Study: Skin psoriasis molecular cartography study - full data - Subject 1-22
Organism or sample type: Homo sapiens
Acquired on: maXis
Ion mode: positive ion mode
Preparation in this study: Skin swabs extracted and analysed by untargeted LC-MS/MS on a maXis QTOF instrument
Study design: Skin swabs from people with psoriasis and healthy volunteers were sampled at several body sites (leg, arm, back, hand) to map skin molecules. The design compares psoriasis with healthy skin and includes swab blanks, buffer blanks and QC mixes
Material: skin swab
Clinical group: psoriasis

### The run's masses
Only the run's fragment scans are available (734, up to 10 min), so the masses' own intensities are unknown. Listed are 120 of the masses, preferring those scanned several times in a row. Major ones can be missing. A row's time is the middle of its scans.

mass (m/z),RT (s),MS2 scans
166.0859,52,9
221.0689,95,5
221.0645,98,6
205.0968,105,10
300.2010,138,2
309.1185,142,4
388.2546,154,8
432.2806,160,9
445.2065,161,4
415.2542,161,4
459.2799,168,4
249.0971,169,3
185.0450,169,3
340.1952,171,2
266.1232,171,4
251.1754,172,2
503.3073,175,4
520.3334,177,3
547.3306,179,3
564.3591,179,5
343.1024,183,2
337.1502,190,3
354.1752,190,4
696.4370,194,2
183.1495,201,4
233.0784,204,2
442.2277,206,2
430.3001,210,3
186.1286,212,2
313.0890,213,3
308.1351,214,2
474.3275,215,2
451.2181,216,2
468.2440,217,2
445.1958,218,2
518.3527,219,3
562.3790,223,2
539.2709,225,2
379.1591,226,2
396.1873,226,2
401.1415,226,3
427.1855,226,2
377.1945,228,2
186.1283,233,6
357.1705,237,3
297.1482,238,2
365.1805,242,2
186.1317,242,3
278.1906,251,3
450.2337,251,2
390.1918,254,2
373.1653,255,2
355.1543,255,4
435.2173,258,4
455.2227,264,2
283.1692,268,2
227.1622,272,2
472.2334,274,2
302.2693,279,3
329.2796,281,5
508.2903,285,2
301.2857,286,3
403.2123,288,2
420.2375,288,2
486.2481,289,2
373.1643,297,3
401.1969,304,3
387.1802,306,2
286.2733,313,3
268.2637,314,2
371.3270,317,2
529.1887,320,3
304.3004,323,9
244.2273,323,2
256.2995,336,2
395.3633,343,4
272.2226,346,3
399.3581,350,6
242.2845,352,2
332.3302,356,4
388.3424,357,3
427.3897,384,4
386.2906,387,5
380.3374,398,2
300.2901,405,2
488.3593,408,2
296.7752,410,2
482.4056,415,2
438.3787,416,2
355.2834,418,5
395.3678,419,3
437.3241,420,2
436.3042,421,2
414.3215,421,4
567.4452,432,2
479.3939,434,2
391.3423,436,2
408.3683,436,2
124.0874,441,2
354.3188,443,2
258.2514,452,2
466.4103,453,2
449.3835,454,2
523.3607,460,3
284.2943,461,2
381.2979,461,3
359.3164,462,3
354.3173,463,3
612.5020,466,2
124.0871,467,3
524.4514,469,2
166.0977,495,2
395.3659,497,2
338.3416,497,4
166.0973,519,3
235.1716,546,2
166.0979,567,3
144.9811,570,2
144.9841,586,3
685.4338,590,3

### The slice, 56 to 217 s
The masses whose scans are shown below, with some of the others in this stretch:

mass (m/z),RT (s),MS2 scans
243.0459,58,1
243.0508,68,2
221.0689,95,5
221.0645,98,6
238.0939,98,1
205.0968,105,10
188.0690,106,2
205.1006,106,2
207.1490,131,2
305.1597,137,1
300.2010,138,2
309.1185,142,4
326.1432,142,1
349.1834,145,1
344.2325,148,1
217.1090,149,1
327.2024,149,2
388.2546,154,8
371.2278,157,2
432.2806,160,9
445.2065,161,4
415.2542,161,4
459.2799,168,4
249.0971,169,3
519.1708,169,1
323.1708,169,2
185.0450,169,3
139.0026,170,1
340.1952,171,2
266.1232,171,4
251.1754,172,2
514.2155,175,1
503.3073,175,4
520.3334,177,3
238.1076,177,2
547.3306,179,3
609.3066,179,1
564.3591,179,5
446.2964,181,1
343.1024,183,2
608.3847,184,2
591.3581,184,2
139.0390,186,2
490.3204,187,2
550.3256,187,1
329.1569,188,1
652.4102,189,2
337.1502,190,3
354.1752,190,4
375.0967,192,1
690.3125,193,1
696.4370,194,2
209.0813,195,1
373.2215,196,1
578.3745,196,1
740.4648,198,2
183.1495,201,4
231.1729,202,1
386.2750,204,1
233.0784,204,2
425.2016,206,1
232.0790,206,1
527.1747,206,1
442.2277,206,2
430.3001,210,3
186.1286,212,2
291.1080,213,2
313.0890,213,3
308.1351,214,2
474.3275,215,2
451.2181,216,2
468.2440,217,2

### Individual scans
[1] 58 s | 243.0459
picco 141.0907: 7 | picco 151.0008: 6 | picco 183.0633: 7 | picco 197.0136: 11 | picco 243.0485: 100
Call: Ion formula probably C8H12NaO7+. This ion alone may not settle the call.

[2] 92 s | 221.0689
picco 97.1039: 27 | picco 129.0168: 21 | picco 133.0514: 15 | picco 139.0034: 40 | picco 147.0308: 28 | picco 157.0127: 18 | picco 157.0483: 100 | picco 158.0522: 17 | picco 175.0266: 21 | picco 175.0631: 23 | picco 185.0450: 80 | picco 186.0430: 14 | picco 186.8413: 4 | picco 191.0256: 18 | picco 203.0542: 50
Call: Losses from the precursor: CH2O2 to 175.0631, C2H6O to 175.0266.

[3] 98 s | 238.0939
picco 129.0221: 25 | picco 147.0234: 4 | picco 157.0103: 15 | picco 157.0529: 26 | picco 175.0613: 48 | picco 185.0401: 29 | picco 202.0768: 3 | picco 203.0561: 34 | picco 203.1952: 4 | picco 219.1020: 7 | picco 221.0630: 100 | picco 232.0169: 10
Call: Losses from the precursor: H2O + NH3 to 203.0561. Ion formula probably C8H16NO7+. A better scan would help confirm this. Much of the strong signal is not assigned to this ion.

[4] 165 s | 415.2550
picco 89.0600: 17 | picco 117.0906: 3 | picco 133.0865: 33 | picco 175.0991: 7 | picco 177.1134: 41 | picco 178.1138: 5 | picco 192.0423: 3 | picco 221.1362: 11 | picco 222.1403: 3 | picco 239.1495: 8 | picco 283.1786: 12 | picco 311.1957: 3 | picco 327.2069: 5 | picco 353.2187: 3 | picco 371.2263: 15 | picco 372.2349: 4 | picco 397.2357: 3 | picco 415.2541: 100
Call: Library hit: Nonaethylene glycol; C18H38O10; [M+H]+; OCCOCCOCCOCCOCCOCCOCCOCCOCCO.

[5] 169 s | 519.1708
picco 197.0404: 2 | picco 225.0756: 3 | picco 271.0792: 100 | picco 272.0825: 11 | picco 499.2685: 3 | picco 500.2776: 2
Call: Ion C20H32NaO14+, likely [2M+Na]+ of C10H16O7; structure open. This ion alone may not settle the call.

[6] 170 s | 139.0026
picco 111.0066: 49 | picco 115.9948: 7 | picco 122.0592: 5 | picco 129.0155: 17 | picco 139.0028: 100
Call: Ion C6H3O4+, likely [M+H]+ of C6H2O4; structure open.
Candidates for C6H2O4 [M+H]+, with the chance of each:
- hexa-1,5-diene-1,3,4,6-tetrone, O=C=CC(=O)C(=O)C=C=O, p=0.14
- 3,7-dioxatricyclo[4.1.1.02,4]octa-1,4,6(8)-triene-5,8-diol, Oc1c2c(O)c3c(c1O2)O3, p=0.06
- other, p=0.80

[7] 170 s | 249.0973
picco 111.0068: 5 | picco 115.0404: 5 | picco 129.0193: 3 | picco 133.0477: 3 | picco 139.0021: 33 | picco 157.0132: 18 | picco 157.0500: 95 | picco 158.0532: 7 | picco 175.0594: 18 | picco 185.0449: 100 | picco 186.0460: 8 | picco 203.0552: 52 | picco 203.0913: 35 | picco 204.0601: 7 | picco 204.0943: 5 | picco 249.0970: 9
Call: Elutes with scan 5, and together they fit one molecule, C10H16O7, as [2M+Na]+ there and [M+H]+ here. So this ion is probably C10H17O7+.
Candidates for C10H16O7 [M+H]+, with the chance of each:
- CCOC(=O)CC(O)(CC(=O)OCC)C(=O)O, p=0.24
- 5-ethoxy-3-ethoxycarbonyl-3-hydroxy-5-oxopentanoic acid, CCOC(=O)CC(O)(CC(=O)O)C(=O)OCC, p=0.13
- 2-ethoxy-2-(2-ethoxy-2-oxoethyl)butanedioic acid, CCOC(=O)CC(CC(=O)O)(OCC)C(=O)O, p=0.04
- other, p=0.59

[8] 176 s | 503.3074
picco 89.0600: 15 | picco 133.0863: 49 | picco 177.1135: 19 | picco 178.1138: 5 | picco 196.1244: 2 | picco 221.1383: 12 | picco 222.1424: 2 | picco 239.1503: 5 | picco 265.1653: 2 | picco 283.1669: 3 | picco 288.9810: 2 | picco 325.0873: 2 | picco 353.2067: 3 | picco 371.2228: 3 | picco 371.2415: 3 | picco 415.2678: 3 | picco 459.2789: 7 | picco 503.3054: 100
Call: Fragment formulas: 221.1383 C10H21O5+, 177.1135 C8H17O4+, 133.0863 C6H13O3+, 89.0600 C4H9O2+. The ion is C22H47O12+.

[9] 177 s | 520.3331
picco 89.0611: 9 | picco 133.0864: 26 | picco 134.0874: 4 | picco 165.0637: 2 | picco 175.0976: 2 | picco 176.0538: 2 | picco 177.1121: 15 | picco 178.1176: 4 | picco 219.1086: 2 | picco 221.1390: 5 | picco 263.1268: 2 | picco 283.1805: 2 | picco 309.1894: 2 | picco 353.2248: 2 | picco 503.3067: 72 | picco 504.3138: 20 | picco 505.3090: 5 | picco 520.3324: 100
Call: Losses from the precursor: NH3 to 503.3067. [M+NH4]+ of C22H46O12, probably undecaethylene glycol, OCCOCCOCCOCCOCCOCCOCCOCCOCCOCCOCCO.
Candidates for C22H46O12 [M+NH4]+, with the chance of each:
- undecaethylene glycol, OCCOCCOCCOCCOCCOCCOCCOCCOCCOCCOCCO, p=0.84
- other, p=0.16

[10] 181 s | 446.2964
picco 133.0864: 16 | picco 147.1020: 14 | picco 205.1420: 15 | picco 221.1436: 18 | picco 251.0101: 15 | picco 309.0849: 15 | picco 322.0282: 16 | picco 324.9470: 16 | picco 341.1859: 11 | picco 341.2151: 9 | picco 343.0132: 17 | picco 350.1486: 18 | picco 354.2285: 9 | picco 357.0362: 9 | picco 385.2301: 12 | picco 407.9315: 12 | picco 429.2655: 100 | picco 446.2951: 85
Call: The ion is C19H44NO10+. A better scan would help confirm this.

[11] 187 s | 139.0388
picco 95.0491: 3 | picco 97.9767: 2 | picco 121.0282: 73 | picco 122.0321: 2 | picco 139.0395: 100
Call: Assigned ions: 121.0282 C7H5O2+, 95.0491 C6H7O+. Ion C7H7O3+, likely [M+H]+ of C7H6O3; structure open.
Candidates for C7H6O3 [M+H]+, with the chance of each:
- Salicylic acid, O=C(O)c1ccccc1O, p=0.23
- other, p=0.77

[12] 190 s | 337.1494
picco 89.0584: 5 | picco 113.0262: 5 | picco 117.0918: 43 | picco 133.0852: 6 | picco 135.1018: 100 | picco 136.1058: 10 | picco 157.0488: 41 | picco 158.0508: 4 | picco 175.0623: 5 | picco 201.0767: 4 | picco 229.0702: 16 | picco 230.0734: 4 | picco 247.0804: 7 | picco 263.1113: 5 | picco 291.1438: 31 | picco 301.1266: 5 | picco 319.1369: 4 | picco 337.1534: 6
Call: Losses from the precursor: CH2O2 to 291.1438. Assigned ions: 291.1438 C13H23O7+, 157.0488 C7H9O4+, 135.1018 C6H15O3+, 117.0918 C6H13O2+. [M+H]+ of C14H24O9, probably CCOCCOCCOC(=O)CC(O)(CC(=O)OCC)C(=O)O.
Candidates for C14H24O9 [M+H]+, with the chance of each:
- CCOCCOCCOC(=O)CC(O)(CC(=O)OCC)C(=O)O, p=0.72
- other, p=0.28

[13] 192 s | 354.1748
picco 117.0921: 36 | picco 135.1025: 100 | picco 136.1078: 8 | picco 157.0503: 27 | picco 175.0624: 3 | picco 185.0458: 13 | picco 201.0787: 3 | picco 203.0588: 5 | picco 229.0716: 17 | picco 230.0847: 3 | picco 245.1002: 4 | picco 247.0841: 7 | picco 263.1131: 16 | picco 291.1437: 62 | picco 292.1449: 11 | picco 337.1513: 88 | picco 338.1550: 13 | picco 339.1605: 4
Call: Comes out with scan 12, and the two masses fit one molecule, C14H24O9, as [M+H]+ there and [M+NH4]+ here. That would make the ion C14H28NO9+.
Candidates for C14H24O9 [M+NH4]+, with the chance of each:
- CCOCCOCCOC(=O)CC(O)(CC(=O)OCC)C(=O)O, p=0.49
- other, p=0.51

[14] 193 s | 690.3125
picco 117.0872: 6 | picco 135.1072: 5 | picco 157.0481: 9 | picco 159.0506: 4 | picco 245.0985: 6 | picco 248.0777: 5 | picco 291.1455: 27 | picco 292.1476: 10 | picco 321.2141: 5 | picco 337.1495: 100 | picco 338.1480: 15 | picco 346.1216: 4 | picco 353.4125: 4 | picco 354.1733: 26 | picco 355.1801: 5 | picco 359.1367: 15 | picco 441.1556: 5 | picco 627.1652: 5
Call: Ion C28H52NO18+, likely [2M+NH4]+ of C14H24O9; structure open. This ion alone may not settle the call.

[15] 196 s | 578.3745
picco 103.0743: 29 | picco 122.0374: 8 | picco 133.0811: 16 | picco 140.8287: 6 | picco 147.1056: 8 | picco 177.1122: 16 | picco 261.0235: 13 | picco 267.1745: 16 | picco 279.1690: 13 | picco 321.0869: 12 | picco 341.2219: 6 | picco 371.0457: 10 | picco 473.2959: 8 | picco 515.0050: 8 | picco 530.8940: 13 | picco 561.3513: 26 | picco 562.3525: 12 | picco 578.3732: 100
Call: Losses from the precursor: NH3 to 561.3513. Ion formula probably C25H56NO13+.

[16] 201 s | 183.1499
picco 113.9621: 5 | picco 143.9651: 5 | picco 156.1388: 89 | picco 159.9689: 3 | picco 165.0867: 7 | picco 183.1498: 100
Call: Losses from the precursor: HCN to 156.1388. Ion C10H19N2O+, likely [M+H]+ of C10H18N2O; structure open.

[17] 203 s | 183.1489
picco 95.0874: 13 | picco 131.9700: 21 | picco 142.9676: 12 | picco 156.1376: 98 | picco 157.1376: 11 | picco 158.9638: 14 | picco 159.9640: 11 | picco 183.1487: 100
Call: Losses from the precursor: HCN to 156.1376. Ion C10H19N2O+, likely [M+H]+ of C10H18N2O; structure open.

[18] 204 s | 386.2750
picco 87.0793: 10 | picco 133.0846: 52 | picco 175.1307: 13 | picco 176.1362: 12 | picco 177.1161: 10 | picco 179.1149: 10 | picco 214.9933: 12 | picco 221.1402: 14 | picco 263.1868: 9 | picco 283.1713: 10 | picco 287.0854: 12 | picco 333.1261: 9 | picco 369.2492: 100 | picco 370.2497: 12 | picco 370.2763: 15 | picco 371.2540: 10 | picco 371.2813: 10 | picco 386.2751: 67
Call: Losses from the precursor: NH3 to 369.2492.

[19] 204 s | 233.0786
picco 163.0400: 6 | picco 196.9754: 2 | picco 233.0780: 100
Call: [M+Na]+ of C11H14O4, probably Dimethyl carbate, COC(=O)C1C2C=CC(C2)C1C(=O)OC. A better scan would help confirm this.
Candidates for C11H14O4 [M+Na]+, with the chance of each:
- Dimethyl carbate, COC(=O)C1C2C=CC(C2)C1C(=O)OC, p=0.75
- other, p=0.25

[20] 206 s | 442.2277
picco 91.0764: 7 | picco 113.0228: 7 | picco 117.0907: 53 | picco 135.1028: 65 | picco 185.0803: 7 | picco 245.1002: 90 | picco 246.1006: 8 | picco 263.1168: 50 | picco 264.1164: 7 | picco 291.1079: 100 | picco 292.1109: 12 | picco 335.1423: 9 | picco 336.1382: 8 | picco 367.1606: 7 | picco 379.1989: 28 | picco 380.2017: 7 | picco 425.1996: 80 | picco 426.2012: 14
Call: Losses from the precursor: NH3 to 425.1996. Low-mass fragments fit 91.0764 C4H11O2+.

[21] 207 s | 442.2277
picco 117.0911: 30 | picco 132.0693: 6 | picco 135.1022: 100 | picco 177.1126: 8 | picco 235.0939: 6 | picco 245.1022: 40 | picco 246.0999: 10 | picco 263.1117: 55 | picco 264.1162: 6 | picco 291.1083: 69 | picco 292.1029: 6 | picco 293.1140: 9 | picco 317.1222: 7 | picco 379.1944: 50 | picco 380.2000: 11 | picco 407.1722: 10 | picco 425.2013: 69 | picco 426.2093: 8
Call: Losses from the precursor: NH3 to 425.2013. Low-mass fragments fit 135.1022 C6H15O3+.

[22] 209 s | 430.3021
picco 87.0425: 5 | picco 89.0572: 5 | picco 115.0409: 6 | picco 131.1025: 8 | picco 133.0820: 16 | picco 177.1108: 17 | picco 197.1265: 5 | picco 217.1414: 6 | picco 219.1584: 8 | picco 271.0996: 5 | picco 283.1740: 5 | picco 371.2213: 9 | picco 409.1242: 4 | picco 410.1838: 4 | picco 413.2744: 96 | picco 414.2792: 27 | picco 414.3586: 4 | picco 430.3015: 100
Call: Losses from the precursor: NH3 to 413.2744. Ranked ion formulas (unconfirmed): C23H41N3NaO3+ 0.14.

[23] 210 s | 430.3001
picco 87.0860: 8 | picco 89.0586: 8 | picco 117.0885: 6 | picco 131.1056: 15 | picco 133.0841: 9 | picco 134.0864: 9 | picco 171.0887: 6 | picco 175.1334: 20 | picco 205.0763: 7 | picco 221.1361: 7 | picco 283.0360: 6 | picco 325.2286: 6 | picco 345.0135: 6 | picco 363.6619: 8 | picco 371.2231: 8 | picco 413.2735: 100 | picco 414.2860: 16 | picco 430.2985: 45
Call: Losses from the precursor: NH3 to 413.2735. Low-mass fragments fit 89.0586 C4H9O2+.

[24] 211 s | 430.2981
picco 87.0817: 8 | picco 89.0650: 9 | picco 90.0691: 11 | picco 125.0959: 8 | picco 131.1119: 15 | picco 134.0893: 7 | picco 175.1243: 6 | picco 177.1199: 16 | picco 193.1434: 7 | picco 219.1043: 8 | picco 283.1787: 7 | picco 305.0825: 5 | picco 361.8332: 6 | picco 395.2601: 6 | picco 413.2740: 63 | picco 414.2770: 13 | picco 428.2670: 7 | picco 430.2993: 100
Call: Losses from the precursor: NH3 to 413.2740. Low-mass fragments fit 87.0817 C5H11O+. Ranked ion formulas (unconfirmed): C23H44NO4S+ 0.35.

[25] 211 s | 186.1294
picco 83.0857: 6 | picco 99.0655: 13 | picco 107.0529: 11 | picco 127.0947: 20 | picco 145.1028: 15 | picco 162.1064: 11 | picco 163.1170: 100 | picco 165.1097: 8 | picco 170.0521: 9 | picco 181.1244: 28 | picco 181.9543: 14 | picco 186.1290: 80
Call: Low-mass fragments fit 83.0857 C6H11+.

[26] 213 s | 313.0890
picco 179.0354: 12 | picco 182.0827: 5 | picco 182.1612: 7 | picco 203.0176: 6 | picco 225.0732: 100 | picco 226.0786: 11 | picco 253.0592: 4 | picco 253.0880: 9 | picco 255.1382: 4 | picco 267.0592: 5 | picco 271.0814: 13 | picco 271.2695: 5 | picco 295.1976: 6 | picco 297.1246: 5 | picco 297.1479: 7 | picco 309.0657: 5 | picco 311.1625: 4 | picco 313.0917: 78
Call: Ion formula probably C12H18NaO8+. A better scan would help confirm this.

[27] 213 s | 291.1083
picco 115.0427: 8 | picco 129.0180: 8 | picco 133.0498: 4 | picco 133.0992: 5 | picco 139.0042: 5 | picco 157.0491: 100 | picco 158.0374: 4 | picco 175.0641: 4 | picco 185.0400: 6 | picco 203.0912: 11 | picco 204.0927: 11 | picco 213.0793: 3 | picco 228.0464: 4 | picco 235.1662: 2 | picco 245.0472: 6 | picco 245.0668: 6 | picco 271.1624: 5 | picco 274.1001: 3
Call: The ion is C12H19O8+. A better scan would help confirm this.

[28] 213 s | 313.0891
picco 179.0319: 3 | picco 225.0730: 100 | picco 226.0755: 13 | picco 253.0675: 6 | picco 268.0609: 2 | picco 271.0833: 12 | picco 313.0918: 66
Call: Ion C12H18NaO8+, likely [M+Na]+ of C12H18O8; structure open. Class: Carboxylic acids and derivatives.
Candidates for C12H18O8 [M+Na]+, with the chance of each:
- CCOC(=O)CC(O)(CC(=O)OCC)C(=O)OC(C)=O, p=0.18
- CCOC(=O)CC(O)(CC(=O)OC(C)=O)C(=O)OCC, p=0.08
- 3-acetyloxy-5-ethoxy-3-ethoxycarbonyl-5-oxopentanoic acid, CCOC(=O)CC(CC(=O)O)(OC(C)=O)C(=O)OCC, p=0.08
- triethyl acetyloxymethanetricarboxylate, CCOC(=O)C(OC(C)=O)(C(=O)OCC)C(=O)OCC, p=0.03
- other, p=0.63

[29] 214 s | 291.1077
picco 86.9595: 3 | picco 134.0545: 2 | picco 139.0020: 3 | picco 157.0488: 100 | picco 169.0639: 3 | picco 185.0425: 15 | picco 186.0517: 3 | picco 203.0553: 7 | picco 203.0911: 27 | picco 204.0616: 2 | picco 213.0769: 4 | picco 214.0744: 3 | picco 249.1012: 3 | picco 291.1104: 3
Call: Elutes with scan 28, and together they fit one molecule, C12H18O8, as [M+Na]+ there and [M+H]+ here. So this ion is probably C12H19O8+.

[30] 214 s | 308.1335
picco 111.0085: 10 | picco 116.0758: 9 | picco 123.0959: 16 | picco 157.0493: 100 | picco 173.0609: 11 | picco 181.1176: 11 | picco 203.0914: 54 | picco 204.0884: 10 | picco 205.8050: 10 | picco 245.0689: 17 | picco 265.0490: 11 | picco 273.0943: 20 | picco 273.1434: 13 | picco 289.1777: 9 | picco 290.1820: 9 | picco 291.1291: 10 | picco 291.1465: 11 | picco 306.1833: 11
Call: Elutes with scan 28, and the two masses fit one molecule, C12H18O8, as [M+Na]+ there and [M+NH4]+ here. So this ion is probably C12H22NO8+.
Candidates for C12H18O8 [M+NH4]+, with the chance of each:
- 3-acetyloxy-5-ethoxy-3-ethoxycarbonyl-5-oxopentanoic acid, CCOC(=O)CC(CC(=O)O)(OC(C)=O)C(=O)OCC, p=0.10
- CCOC(=O)CC(O)(CC(=O)OC(C)=O)C(=O)OCC, p=0.04
- 4-acetyloxy-5-ethoxy-3-ethoxycarbonyl-5-oxopentanoic acid, CCOC(=O)C(CC(=O)O)C(OC(C)=O)C(=O)OCC, p=0.03
- other, p=0.83

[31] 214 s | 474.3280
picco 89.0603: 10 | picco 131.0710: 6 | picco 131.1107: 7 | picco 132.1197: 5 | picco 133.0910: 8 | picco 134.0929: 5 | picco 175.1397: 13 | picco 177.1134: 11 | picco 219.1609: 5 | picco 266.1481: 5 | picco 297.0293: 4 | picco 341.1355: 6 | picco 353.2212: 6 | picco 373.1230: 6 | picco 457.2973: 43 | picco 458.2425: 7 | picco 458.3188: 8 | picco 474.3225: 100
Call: Low-mass fragments fit 131.0710 C6H11O3+, 89.0603 C4H9O2+. Commonly read as 89.0603 (polyethylene glycol unit), though other structures fit.

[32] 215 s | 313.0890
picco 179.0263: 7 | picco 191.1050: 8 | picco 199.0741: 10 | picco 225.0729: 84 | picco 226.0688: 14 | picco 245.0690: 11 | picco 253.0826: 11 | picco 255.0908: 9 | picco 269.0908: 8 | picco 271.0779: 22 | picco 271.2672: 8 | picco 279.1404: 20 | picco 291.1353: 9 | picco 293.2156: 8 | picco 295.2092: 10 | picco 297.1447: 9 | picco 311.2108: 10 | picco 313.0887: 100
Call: Losses from the precursor: C2H2O to 271.0779. Ion formula probably C12H18NaO8+.

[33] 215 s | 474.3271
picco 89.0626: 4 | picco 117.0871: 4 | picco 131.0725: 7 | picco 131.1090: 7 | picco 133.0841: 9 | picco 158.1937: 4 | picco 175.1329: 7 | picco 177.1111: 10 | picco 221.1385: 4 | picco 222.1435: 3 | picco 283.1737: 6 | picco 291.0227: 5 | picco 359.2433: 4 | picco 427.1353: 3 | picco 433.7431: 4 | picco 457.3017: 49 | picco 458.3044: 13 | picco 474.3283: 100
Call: Losses from the precursor: NH3 to 457.3017. Ion formula probably C21H48NO10+. This ion alone may not settle the call.

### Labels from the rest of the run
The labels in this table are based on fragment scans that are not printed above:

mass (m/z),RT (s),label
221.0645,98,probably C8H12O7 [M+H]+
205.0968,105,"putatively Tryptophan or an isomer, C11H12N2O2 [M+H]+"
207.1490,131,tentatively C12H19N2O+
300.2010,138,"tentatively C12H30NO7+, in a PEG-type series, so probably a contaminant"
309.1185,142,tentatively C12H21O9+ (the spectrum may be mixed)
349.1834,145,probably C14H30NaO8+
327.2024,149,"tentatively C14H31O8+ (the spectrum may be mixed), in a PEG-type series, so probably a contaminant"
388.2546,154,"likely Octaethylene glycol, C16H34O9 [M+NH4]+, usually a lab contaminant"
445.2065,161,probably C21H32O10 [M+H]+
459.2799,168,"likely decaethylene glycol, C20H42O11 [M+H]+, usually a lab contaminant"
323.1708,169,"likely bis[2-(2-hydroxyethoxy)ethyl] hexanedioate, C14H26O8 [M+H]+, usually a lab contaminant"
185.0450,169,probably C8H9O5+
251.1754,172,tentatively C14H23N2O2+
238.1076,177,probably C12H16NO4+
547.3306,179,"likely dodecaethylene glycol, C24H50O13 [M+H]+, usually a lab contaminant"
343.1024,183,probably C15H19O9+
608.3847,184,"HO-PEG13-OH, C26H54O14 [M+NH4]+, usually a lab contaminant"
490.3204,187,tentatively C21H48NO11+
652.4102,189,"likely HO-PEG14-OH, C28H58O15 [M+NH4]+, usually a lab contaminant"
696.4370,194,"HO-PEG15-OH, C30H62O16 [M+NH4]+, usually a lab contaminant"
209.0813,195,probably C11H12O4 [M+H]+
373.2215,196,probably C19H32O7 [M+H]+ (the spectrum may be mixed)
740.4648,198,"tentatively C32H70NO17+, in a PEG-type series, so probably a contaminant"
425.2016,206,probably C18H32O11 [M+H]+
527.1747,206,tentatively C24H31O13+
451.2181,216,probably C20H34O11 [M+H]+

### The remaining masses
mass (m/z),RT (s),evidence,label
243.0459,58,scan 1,tentatively C8H12NaO7+
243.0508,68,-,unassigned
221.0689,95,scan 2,unassigned
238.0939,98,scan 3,tentatively C8H16NO7+ (the spectrum may be mixed)
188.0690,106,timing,probably [M+H-NH3]+ of the molecule that gives 205.0968 (putatively Tryptophan or an isomer)
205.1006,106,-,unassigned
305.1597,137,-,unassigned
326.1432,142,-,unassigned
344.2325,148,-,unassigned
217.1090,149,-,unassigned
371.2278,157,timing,"probably [M+H]+ of the molecule that gives 388.2546 (likely Octaethylene glycol), usually a lab contaminant"
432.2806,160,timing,"probably [M+NH4]+ of the molecule that gives 415.2542 (putatively Nonaethylene glycol), usually a lab contaminant"
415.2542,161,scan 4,"putatively Nonaethylene glycol, C18H38O10 [M+H]+, usually a lab contaminant"
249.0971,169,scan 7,probably C10H16O7 [M+H]+
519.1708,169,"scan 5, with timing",probably [2M+Na]+ of the molecule that gives 249.0971 (C10H16O7)
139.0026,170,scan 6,probably C6H2O4 [M+H]+
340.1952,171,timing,"probably [M+NH4]+ of the molecule that gives 323.1708 (likely bis[2-(2-hydroxyethoxy)ethyl] hexanedioate), usually a lab contaminant"
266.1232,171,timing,probably [M+NH4]+ of the molecule that gives 249.0971 (C10H16O7)
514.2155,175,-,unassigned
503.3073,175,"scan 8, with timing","probably [M+H]+ of the molecule that gives 520.3334 (likely undecaethylene glycol), usually a lab contaminant"
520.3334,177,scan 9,"likely undecaethylene glycol, C22H46O12 [M+NH4]+, usually a lab contaminant"
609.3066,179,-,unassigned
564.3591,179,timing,"probably [M+NH4]+ of the molecule that gives 547.3306 (likely dodecaethylene glycol), usually a lab contaminant"
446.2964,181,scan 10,probably C19H44NO10+
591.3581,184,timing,"probably [M+H]+ of the molecule that gives 608.3847 (HO-PEG13-OH), usually a lab contaminant"
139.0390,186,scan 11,probably C7H6O3 [M+H]+
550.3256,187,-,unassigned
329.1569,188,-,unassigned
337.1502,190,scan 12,"likely CCOCCOCCOC(=O)CC(O)(CC(=O)OCC)C(=O)O, C14H24O9 [M+H]+"
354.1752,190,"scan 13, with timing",probably [M+NH4]+ of the molecule that gives 337.1502 (likely CCOCCOCCOC(=O)CC(O)(CC(=O)OCC)C(=O)O)
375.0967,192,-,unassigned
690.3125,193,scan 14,probably C14H24O9 [2M+NH4]+
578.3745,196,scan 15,tentatively C25H56NO13+
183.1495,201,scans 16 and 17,probably C10H18N2O [M+H]+
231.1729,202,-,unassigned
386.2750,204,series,"likely an ethoxylated polymer, one of a series with steps of C2H4O"
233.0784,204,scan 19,"likely Dimethyl carbate, C11H14O4 [M+Na]+"
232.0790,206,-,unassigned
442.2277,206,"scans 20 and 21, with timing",probably [M+NH4]+ of the molecule that gives 425.2016 (C18H32O11)
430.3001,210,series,"likely an ethoxylated polymer, one of a series with steps of C2H4O"
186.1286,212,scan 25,unassigned
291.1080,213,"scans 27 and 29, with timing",probably [M+H]+ of the molecule that gives 313.0890 (C12H18O8)
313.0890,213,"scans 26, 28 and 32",probably C12H18O8 [M+Na]+
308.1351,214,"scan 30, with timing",probably [M+NH4]+ of the molecule that gives 313.0890 (C12H18O8)
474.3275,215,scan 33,"tentatively C21H48NO10+, in a PEG-type series, so probably a contaminant"
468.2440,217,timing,probably [M+NH4]+ of the molecule that gives 451.2181 (C20H34O11)

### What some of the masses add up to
- At 105 s, 2 masses probably come from one molecule, putatively Tryptophan or an isomer (C11H12N2O2): 205.0968 [M+H]+ and 188.0690 [M+H-NH3]+.
- At 154 s, 2 masses probably come from one molecule, likely Octaethylene glycol (C16H34O9), usually a lab contaminant: 388.2546 [M+NH4]+ and 371.2278 [M+H]+.
- At 161 s, 2 masses probably come from one molecule, putatively Nonaethylene glycol (C18H38O10), usually a lab contaminant: 415.2542 [M+H]+ and 432.2806 [M+NH4]+.
- At 169 s, 3 masses probably come from one molecule, C10H16O7: 249.0971 [M+H]+, 266.1232 [M+NH4]+ and 519.1708 [2M+Na]+.
- At 169 s, 2 masses probably come from one molecule, likely bis[2-(2-hydroxyethoxy)ethyl] hexanedioate (C14H26O8), usually a lab contaminant: 323.1708 [M+H]+ and 340.1952 [M+NH4]+.
- At 177 s, 2 masses probably come from one molecule, likely undecaethylene glycol (C22H46O12), usually a lab contaminant: 520.3334 [M+NH4]+ and 503.3073 [M+H]+.
- At 179 s, 2 masses probably come from one molecule, likely dodecaethylene glycol (C24H50O13), usually a lab contaminant: 547.3306 [M+H]+ and 564.3591 [M+NH4]+.
- At 184 s, 2 masses probably come from one molecule, HO-PEG13-OH (C26H54O14), usually a lab contaminant: 608.3847 [M+NH4]+ and 591.3581 [M+H]+.
- At 190 s, 2 masses probably come from one molecule, likely CCOCCOCCOC(=O)CC(O)(CC(=O)OCC)C(=O)O (C14H24O9): 337.1502 [M+H]+ and 354.1752 [M+NH4]+.
- At 206 s, 2 masses probably come from one molecule, C18H32O11: 425.2016 [M+H]+ and 442.2277 [M+NH4]+.
- At 213 s, 3 masses probably come from one molecule, C12H18O8: 313.0890 [M+Na]+, 291.1080 [M+H]+ and 308.1351 [M+NH4]+.
- At 216 s, 2 masses probably come from one molecule, C20H34O11: 451.2181 [M+H]+ and 468.2440 [M+NH4]+.